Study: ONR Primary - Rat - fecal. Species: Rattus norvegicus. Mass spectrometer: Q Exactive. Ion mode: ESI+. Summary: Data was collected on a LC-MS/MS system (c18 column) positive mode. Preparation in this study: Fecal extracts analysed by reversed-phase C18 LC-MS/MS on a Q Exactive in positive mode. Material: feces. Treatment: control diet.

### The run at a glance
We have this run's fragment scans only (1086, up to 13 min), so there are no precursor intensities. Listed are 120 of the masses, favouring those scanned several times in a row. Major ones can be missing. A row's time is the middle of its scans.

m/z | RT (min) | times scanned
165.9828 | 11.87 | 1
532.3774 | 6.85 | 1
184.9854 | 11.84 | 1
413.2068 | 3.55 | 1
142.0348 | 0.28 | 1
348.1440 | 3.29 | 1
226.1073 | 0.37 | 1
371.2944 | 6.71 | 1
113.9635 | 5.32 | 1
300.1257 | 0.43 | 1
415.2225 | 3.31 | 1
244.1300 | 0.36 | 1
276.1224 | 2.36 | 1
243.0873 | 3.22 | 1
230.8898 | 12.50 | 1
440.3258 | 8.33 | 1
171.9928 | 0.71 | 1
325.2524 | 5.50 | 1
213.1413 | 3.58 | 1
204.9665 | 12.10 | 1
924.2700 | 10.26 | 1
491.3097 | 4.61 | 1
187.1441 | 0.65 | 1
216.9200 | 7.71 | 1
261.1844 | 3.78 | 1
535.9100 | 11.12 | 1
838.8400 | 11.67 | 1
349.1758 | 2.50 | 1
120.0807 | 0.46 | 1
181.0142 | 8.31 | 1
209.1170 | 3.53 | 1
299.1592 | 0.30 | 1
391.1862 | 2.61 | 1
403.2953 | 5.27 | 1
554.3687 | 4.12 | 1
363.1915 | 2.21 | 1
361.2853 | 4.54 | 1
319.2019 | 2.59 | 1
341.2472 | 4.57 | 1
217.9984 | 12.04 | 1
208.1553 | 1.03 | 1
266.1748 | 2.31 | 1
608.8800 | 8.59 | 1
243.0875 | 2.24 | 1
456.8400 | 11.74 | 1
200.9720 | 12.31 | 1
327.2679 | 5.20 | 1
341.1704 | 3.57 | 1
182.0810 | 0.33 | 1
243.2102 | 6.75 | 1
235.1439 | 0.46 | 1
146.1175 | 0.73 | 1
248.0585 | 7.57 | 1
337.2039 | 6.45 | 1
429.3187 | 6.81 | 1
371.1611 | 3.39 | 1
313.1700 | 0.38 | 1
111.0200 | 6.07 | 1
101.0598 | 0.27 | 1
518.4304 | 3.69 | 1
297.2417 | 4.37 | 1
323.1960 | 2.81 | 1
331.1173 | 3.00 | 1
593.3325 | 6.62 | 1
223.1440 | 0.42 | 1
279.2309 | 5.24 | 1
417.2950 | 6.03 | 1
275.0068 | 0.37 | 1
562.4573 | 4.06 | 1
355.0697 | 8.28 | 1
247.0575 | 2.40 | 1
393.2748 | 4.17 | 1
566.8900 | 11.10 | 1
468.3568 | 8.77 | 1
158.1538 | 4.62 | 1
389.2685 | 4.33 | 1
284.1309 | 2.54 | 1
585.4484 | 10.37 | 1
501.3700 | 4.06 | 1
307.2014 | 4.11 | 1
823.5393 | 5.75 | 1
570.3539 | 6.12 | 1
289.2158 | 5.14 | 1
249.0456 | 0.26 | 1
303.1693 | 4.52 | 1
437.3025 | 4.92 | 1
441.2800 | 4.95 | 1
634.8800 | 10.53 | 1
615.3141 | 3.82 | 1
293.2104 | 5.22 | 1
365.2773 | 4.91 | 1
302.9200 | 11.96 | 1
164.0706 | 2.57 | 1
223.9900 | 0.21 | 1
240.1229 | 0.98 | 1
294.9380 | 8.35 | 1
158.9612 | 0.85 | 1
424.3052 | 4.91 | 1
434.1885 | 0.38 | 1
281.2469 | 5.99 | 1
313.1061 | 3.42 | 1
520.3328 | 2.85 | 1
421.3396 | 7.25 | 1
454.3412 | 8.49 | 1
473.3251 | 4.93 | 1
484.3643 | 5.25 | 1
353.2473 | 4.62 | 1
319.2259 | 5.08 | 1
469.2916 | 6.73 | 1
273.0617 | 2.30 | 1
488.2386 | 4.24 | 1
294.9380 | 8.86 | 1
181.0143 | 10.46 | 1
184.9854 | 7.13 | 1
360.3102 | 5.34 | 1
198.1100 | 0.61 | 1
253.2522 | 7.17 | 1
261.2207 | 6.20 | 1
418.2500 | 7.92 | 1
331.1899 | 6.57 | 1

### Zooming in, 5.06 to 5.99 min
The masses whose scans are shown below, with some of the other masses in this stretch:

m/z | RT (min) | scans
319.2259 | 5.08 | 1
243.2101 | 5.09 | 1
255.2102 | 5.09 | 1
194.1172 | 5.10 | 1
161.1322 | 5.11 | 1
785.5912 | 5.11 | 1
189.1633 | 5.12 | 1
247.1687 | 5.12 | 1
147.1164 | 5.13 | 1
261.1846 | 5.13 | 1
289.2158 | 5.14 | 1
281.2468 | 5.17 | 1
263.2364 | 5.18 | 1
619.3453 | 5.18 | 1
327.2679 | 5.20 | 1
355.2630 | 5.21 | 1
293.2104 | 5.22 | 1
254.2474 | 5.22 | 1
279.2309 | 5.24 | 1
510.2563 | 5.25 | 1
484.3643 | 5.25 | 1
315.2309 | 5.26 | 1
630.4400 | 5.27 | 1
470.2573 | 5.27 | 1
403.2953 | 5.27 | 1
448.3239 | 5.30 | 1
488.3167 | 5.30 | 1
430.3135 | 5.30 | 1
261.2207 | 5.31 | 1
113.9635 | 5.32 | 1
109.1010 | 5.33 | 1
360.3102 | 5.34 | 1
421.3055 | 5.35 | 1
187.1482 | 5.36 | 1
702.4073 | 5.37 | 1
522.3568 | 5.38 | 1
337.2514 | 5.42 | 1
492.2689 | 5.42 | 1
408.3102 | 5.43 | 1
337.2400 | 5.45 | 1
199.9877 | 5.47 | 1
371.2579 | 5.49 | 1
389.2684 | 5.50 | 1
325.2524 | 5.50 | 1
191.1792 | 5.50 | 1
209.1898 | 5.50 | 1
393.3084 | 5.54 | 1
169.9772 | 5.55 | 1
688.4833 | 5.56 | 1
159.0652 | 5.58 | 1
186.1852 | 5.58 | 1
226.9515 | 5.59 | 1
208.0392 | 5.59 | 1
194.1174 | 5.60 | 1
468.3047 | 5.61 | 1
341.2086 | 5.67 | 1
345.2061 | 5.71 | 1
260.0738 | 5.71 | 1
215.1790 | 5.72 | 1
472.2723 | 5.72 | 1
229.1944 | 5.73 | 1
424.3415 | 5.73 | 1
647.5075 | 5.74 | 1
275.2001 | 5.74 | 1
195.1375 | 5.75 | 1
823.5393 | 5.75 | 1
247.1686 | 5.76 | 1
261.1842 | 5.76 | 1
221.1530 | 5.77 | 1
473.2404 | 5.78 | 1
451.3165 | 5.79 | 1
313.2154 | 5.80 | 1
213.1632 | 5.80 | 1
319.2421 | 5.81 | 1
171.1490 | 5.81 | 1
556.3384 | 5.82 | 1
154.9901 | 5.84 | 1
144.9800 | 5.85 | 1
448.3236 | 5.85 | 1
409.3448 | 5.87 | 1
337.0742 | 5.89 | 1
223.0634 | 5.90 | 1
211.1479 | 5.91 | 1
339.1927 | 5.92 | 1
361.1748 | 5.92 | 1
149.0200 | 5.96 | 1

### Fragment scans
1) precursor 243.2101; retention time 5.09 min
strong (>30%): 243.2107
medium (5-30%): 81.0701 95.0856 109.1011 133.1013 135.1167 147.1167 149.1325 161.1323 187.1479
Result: Ion formula C18H27+; adduct and structure open.

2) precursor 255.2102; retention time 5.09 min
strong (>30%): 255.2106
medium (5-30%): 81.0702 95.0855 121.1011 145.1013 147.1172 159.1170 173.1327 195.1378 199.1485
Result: Ion formula C19H27+; adduct and structure open. Likely class: Steroids and steroid derivatives.

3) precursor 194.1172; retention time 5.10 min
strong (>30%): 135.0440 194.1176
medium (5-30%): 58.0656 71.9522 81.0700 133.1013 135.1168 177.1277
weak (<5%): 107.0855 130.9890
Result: Ion formula C11H16NO2+; adduct and structure open.

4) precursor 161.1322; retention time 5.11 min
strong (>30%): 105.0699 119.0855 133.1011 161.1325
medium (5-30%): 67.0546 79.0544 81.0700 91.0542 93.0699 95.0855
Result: Fragments: 133.1011 C10H13+, 119.0855 C9H11+, 105.0699 C8H9+, 93.0699 C7H9+, 91.0542 C7H7+, 81.0700 C6H9+. Ion formula C12H17+; adduct and structure open. Possibly formed in the source.

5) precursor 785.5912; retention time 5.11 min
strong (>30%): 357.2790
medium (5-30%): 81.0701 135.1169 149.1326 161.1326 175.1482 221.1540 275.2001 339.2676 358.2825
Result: Ion formula C48H81O8+; adduct and structure open. Likely class: Steroids and steroid derivatives.

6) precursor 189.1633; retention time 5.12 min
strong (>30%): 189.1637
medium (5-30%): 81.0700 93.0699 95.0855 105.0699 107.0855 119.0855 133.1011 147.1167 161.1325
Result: Fragments: 147.1167 C11H15+, 133.1011 C10H13+, 107.0855 C8H11+, 95.0855 C7H11+, 93.0699 C7H9+, 81.0700 C6H9+. Ion formula C14H21+; adduct and structure open.

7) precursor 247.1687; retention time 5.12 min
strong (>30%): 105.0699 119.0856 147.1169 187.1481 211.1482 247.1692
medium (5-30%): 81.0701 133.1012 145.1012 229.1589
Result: Ion formula C16H23O2+; adduct and structure open.

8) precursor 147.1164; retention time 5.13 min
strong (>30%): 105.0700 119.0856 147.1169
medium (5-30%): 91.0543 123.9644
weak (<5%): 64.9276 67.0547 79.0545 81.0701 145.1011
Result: Ion formula C11H15+; adduct and structure open.

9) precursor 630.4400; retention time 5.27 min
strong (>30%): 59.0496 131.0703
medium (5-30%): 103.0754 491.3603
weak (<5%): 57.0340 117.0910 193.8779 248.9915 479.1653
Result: C30H64NO12+; most likely C30H60O12 as [M+NH4]+. No structure assigned.
Chance of each structure for C30H60O12 [M+NH4]+:
CC(O)COC(C)COC(C)COC(C)COC(C)COC(C)COC(C)COC(C)COC(C)COC(C)C(=O)O (in silico), p=0.11
CC(O)COC(C)COC(C)COC(C)COC(C)COC(C)COC(C)COC(C)COC(C)COCCC(=O)O, p=0.04
not listed, p=0.85

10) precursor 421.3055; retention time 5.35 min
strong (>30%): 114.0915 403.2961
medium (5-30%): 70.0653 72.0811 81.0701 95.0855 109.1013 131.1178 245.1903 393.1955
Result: C24H41N2O4+; most likely C24H40N2O4 as [M+H]+. No structure assigned.

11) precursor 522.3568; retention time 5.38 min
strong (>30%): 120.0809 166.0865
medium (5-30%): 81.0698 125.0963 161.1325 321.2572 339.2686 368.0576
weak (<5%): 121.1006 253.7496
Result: Ion formula C33H48NO4+; adduct and structure open.

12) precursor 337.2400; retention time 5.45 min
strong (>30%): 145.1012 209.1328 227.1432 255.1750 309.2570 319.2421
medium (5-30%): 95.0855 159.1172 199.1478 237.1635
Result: By mass alone: 159.1172 C12H15+, 145.1012 C11H13+, 95.0855 C7H11+.

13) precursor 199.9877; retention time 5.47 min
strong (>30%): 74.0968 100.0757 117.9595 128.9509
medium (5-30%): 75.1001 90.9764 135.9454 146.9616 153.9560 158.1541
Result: Reads as inorganic or metal-containing ion.

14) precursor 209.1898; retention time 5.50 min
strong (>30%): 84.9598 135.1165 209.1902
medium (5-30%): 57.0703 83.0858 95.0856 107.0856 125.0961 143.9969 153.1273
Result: Fragments: 153.1273 C10H17O+, 135.1165 C10H15+, 95.0856 C7H11+. Ion formula C14H25O+; adduct and structure open.

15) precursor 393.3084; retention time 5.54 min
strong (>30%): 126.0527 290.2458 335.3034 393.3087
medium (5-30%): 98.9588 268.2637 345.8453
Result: Likely Myristamidopropyl betaine, CCCCCCCCCCCCCC(=O)NCCC[N+](C)(C)CC(=O)[O-] or a close isomer (C21H42N2O3, [M+Na]+). Likely class: Carboxylic acids and derivatives.

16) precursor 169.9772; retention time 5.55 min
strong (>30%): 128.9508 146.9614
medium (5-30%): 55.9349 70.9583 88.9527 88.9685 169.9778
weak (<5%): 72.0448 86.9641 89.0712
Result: Reads as inorganic or metal-containing ion.

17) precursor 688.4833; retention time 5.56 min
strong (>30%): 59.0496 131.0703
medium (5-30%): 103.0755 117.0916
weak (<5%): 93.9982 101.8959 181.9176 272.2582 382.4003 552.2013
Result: Fragments: 131.0703 C6H11O3+, 117.0916 C6H13O2+, 103.0755 C5H11O2+, 59.0496 C3H7O+. C33H70NO13+; most likely C33H66O13 as [M+NH4]+. No structure assigned. Likely class: Organooxygen compounds.
Chance of each structure for C33H66O13 [M+NH4]+:
CC(O)COC(C)COC(C)COC(C)COC(C)COC(C)COC(C)COC(C)COC(C)COC(C)COC(C)C(=O)O (in silico), p=0.10
CC(O)COC(C)COC(C)COC(C)COC(C)COC(C)COC(C)COC(C)COC(C)COC(C)COCCC(=O)O, p=0.08
not listed, p=0.82

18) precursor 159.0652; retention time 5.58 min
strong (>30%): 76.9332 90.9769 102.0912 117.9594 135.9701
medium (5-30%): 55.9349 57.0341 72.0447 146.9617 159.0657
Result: Ion formula probably C7H11O4+.

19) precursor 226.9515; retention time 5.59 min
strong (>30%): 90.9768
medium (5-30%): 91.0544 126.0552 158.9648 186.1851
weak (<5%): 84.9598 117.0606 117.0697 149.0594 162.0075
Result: Reads as salt cluster ion. This scan alone may not settle the call.

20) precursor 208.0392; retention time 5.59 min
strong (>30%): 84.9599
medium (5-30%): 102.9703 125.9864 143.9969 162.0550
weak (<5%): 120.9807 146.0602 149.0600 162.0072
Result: Reads as inorganic or metal-containing ion.

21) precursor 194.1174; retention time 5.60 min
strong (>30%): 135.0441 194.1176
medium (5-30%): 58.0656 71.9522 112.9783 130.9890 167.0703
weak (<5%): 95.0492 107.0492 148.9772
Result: C11H16NO2+; most likely C11H16NO2 as [M]+. No structure assigned.
Chance of each structure for C11H16NO2 [M]+:
(4-carboxyphenyl)methyl-trimethylazanium, C[N+](C)(C)Cc1ccc(C(=O)O)cc1, p=0.48
(3-carboxyphenyl)methyl-trimethylazanium, C[N+](C)(C)Cc1cccc(C(=O)O)c1, p=0.03
not listed, p=0.49

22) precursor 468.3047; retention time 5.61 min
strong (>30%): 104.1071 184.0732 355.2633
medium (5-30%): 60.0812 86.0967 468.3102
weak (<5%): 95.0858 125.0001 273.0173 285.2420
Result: Ion formula C22H47NO7P+; adduct and structure open. Likely class: Glycerophospholipids.

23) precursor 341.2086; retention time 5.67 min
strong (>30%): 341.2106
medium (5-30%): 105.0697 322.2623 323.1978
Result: Ion formula probably C20H30NaO3+.

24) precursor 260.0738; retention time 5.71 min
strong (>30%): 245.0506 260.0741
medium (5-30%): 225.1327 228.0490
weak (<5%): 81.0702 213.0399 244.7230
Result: Assigned product ions: 228.0490 C13H10NOS+, 81.0702 C6H9+. Ion formula probably C14H14NO2S+.

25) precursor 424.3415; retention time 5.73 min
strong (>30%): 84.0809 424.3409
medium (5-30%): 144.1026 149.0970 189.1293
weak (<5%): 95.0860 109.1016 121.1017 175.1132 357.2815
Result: Assigned ions: 149.0970 C10H13O+, 144.1026 C7H14NO2+, 84.0809 C5H10N+. Precursor ion composition C25H46NO4+; no structure assigned.

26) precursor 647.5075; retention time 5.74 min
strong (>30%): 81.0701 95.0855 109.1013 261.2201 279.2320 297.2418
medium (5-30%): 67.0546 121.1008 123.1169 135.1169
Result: Candidate ion formulas, none certain: C36H71O9+, score 0.82. If right, neutral C36H70O9, [M+H]+. By mass alone: 135.1169 C10H15+, 109.1013 C8H13+, 95.0855 C7H11+, 81.0701 C6H9+, 67.0546 C5H7+.

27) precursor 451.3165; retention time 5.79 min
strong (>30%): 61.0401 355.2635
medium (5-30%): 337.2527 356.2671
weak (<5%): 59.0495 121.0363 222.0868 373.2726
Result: C25H43N2O5+; most likely C25H42N2O5 as [M+H]+. No structure assigned. This scan alone may not settle the call.
Chance of each structure for C25H42N2O5 [M+H]+:
CC(CCC(=O)O)C1CCC2C3C(O)CC4CC(NC(N)=O)CCC4(C)C3CC(O)C12C (in silico), p=0.12
not listed, p=0.88

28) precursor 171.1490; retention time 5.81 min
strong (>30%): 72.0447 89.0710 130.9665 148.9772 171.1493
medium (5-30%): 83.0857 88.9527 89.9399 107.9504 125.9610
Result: Ion formula probably C9H19N2O+. Much of the strong signal is not assigned to this ion.

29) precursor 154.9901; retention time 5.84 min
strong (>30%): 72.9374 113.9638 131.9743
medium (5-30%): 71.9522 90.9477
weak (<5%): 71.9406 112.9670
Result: Reads as inorganic or metal-containing ion.

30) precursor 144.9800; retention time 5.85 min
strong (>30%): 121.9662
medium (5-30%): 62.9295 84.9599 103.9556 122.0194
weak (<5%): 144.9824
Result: Reads as inorganic or metal-containing ion.

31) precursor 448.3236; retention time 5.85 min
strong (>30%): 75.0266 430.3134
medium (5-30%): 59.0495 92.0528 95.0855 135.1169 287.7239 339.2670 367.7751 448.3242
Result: Ion formula probably C27H46NO2S+.
Chance of each structure for C27H47NO3S [M+H-H2O]+:
CSCCNC(=O)CCC(C)C1CCC2C3C(O)CC4CC(O)CCC4(C)C3CCC12C, p=0.41
CSCCNC(=O)CCC(C)C1CCC2C3CCC4CC(O)CCC4(C)C3CC(O)C12C, p=0.05
not listed, p=0.54

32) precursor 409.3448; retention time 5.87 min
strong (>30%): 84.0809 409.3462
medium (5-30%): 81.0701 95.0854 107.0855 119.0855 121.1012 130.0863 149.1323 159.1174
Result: C24H45N2O3+; most likely C24H44N2O3 as [M+H]+. No structure assigned. Likely class: Carboxylic acids and derivatives.

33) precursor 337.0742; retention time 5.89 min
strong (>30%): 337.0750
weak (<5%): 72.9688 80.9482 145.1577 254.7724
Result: Reads as siloxane background ion. This scan alone may not settle the call.

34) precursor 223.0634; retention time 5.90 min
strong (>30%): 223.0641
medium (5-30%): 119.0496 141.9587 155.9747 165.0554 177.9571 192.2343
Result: Reads as inorganic or metal-containing ion. This scan alone may not settle the call.

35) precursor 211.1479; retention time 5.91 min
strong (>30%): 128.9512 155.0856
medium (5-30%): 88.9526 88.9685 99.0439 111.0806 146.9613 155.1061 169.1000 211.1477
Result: Ion formula C16H19+; adduct and structure open. This scan alone may not settle the call.

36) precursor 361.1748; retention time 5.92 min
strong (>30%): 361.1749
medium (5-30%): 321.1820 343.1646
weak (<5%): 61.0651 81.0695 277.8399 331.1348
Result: Tentatively O=[N+]([O-])c1ccc2c(c1)C(N1CCOCC1)C(=CC1(O)CCCCC1)O2 (C19H24N2O5, [M+H]+).
Chance of each structure for C19H24N2O5 [M+H]+:
O=[N+]([O-])c1ccc2c(c1)C(N1CCOCC1)C(=CC1(O)CCCCC1)O2, p=0.54
not listed, p=0.46

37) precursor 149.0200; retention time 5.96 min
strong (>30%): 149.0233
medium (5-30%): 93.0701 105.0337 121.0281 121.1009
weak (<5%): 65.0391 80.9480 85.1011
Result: By mass alone: 65.0391 C5H5+.

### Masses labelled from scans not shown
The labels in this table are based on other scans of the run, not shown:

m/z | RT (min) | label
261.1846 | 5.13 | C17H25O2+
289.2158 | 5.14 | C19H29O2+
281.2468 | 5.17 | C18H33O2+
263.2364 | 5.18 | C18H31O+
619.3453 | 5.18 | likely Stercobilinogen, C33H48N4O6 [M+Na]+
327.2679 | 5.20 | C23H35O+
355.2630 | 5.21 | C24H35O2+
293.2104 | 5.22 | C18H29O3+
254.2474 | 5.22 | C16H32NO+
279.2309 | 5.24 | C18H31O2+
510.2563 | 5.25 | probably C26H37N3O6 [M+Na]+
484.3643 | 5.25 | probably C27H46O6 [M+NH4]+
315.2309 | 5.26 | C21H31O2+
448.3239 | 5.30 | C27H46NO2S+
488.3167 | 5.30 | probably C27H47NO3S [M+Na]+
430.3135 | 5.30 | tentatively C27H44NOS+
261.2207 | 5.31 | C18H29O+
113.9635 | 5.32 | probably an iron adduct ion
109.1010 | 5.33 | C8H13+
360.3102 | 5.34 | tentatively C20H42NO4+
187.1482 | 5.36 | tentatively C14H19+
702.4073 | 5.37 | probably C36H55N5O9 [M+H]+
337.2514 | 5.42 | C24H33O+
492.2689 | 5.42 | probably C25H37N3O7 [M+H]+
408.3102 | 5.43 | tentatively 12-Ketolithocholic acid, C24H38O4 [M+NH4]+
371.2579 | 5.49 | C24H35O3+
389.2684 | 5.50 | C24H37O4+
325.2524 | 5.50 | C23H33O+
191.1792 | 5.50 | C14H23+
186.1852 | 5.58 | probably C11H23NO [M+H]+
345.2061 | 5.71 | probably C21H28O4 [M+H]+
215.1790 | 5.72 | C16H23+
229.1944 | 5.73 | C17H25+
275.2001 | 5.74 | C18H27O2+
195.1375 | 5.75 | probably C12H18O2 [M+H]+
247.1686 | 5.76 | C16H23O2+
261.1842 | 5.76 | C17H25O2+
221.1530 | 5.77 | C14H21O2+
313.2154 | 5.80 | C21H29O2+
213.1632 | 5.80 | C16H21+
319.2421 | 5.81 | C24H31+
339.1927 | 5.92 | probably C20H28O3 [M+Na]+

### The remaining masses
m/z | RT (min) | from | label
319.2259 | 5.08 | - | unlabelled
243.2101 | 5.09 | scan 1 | C18H27+
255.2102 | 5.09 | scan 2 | C19H27+
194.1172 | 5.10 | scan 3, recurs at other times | C11H16NO2+ (perhaps background, or a peak's tail)
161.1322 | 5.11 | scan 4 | C12H17+
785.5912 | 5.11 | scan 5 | C48H81O8+
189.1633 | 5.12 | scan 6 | C14H21+
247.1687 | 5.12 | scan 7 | C16H23O2+
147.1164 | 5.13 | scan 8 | C11H15+
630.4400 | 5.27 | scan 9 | probably C30H60O12 [M+NH4]+
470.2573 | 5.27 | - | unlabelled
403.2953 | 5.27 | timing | probably [M+H-H2O]+ of the molecule that gives 421.3055 (C24H40N2O4)
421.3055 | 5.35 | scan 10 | probably C24H40N2O4 [M+H]+
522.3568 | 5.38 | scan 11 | C33H48NO4+
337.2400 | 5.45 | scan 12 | unlabelled
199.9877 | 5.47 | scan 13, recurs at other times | probably an inorganic or metal-containing ion (perhaps background, or a peak's tail)
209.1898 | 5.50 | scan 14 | C14H25O+
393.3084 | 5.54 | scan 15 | likely Myristamidopropyl betaine or an isomer, C21H42N2O3 [M+Na]+, usually a lab contaminant
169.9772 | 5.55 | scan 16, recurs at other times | probably an inorganic or metal-containing ion (perhaps background, or a peak's tail)
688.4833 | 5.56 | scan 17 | probably C33H66O13 [M+NH4]+
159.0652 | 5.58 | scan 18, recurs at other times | tentatively C7H11O4+ (perhaps background, or a peak's tail)
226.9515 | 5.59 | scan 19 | probably a salt cluster ion
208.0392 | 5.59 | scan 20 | probably an inorganic or metal-containing ion
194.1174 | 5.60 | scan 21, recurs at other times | probably C11H16NO2 [M]+ (perhaps background, or a peak's tail)
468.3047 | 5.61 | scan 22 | C22H47NO7P+
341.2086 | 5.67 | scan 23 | tentatively C20H30NaO3+
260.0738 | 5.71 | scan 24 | tentatively C14H14NO2S+
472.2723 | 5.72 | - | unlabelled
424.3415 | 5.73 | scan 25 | C25H46NO4+
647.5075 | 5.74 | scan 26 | unlabelled
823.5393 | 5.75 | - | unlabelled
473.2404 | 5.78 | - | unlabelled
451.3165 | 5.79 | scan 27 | probably C25H42N2O5 [M+H]+
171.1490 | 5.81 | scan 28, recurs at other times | tentatively C9H19N2O+ (the spectrum may be mixed) (perhaps background, or a peak's tail)
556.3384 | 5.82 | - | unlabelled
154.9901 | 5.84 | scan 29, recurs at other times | probably an inorganic or metal-containing ion (perhaps background, or a peak's tail)
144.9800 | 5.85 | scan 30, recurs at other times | probably an inorganic or metal-containing ion (perhaps background, or a peak's tail)
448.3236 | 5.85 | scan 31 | tentatively C27H46NO2S+
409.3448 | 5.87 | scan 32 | probably C24H44N2O3 [M+H]+
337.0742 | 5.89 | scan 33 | probably a siloxane background ion
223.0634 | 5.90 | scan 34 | probably an inorganic or metal-containing ion
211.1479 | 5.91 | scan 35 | probably C16H19+
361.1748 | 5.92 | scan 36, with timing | tentatively O=[N+]([O-])c1ccc2c(c1)C(N1CCOCC1)C(=CC1(O)CCCCC1)O2, C19H24N2O5 [M+H]+, though it may just be [M+2Na-H]+ of the molecule that gives 339.1927 (C20H28O3)
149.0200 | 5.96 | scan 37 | unlabelled

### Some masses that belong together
- At 5.35 min, 2 masses probably come from one molecule, C24H40N2O4: 421.3055 [M+H]+ and 403.2953 [M+H-H2O]+.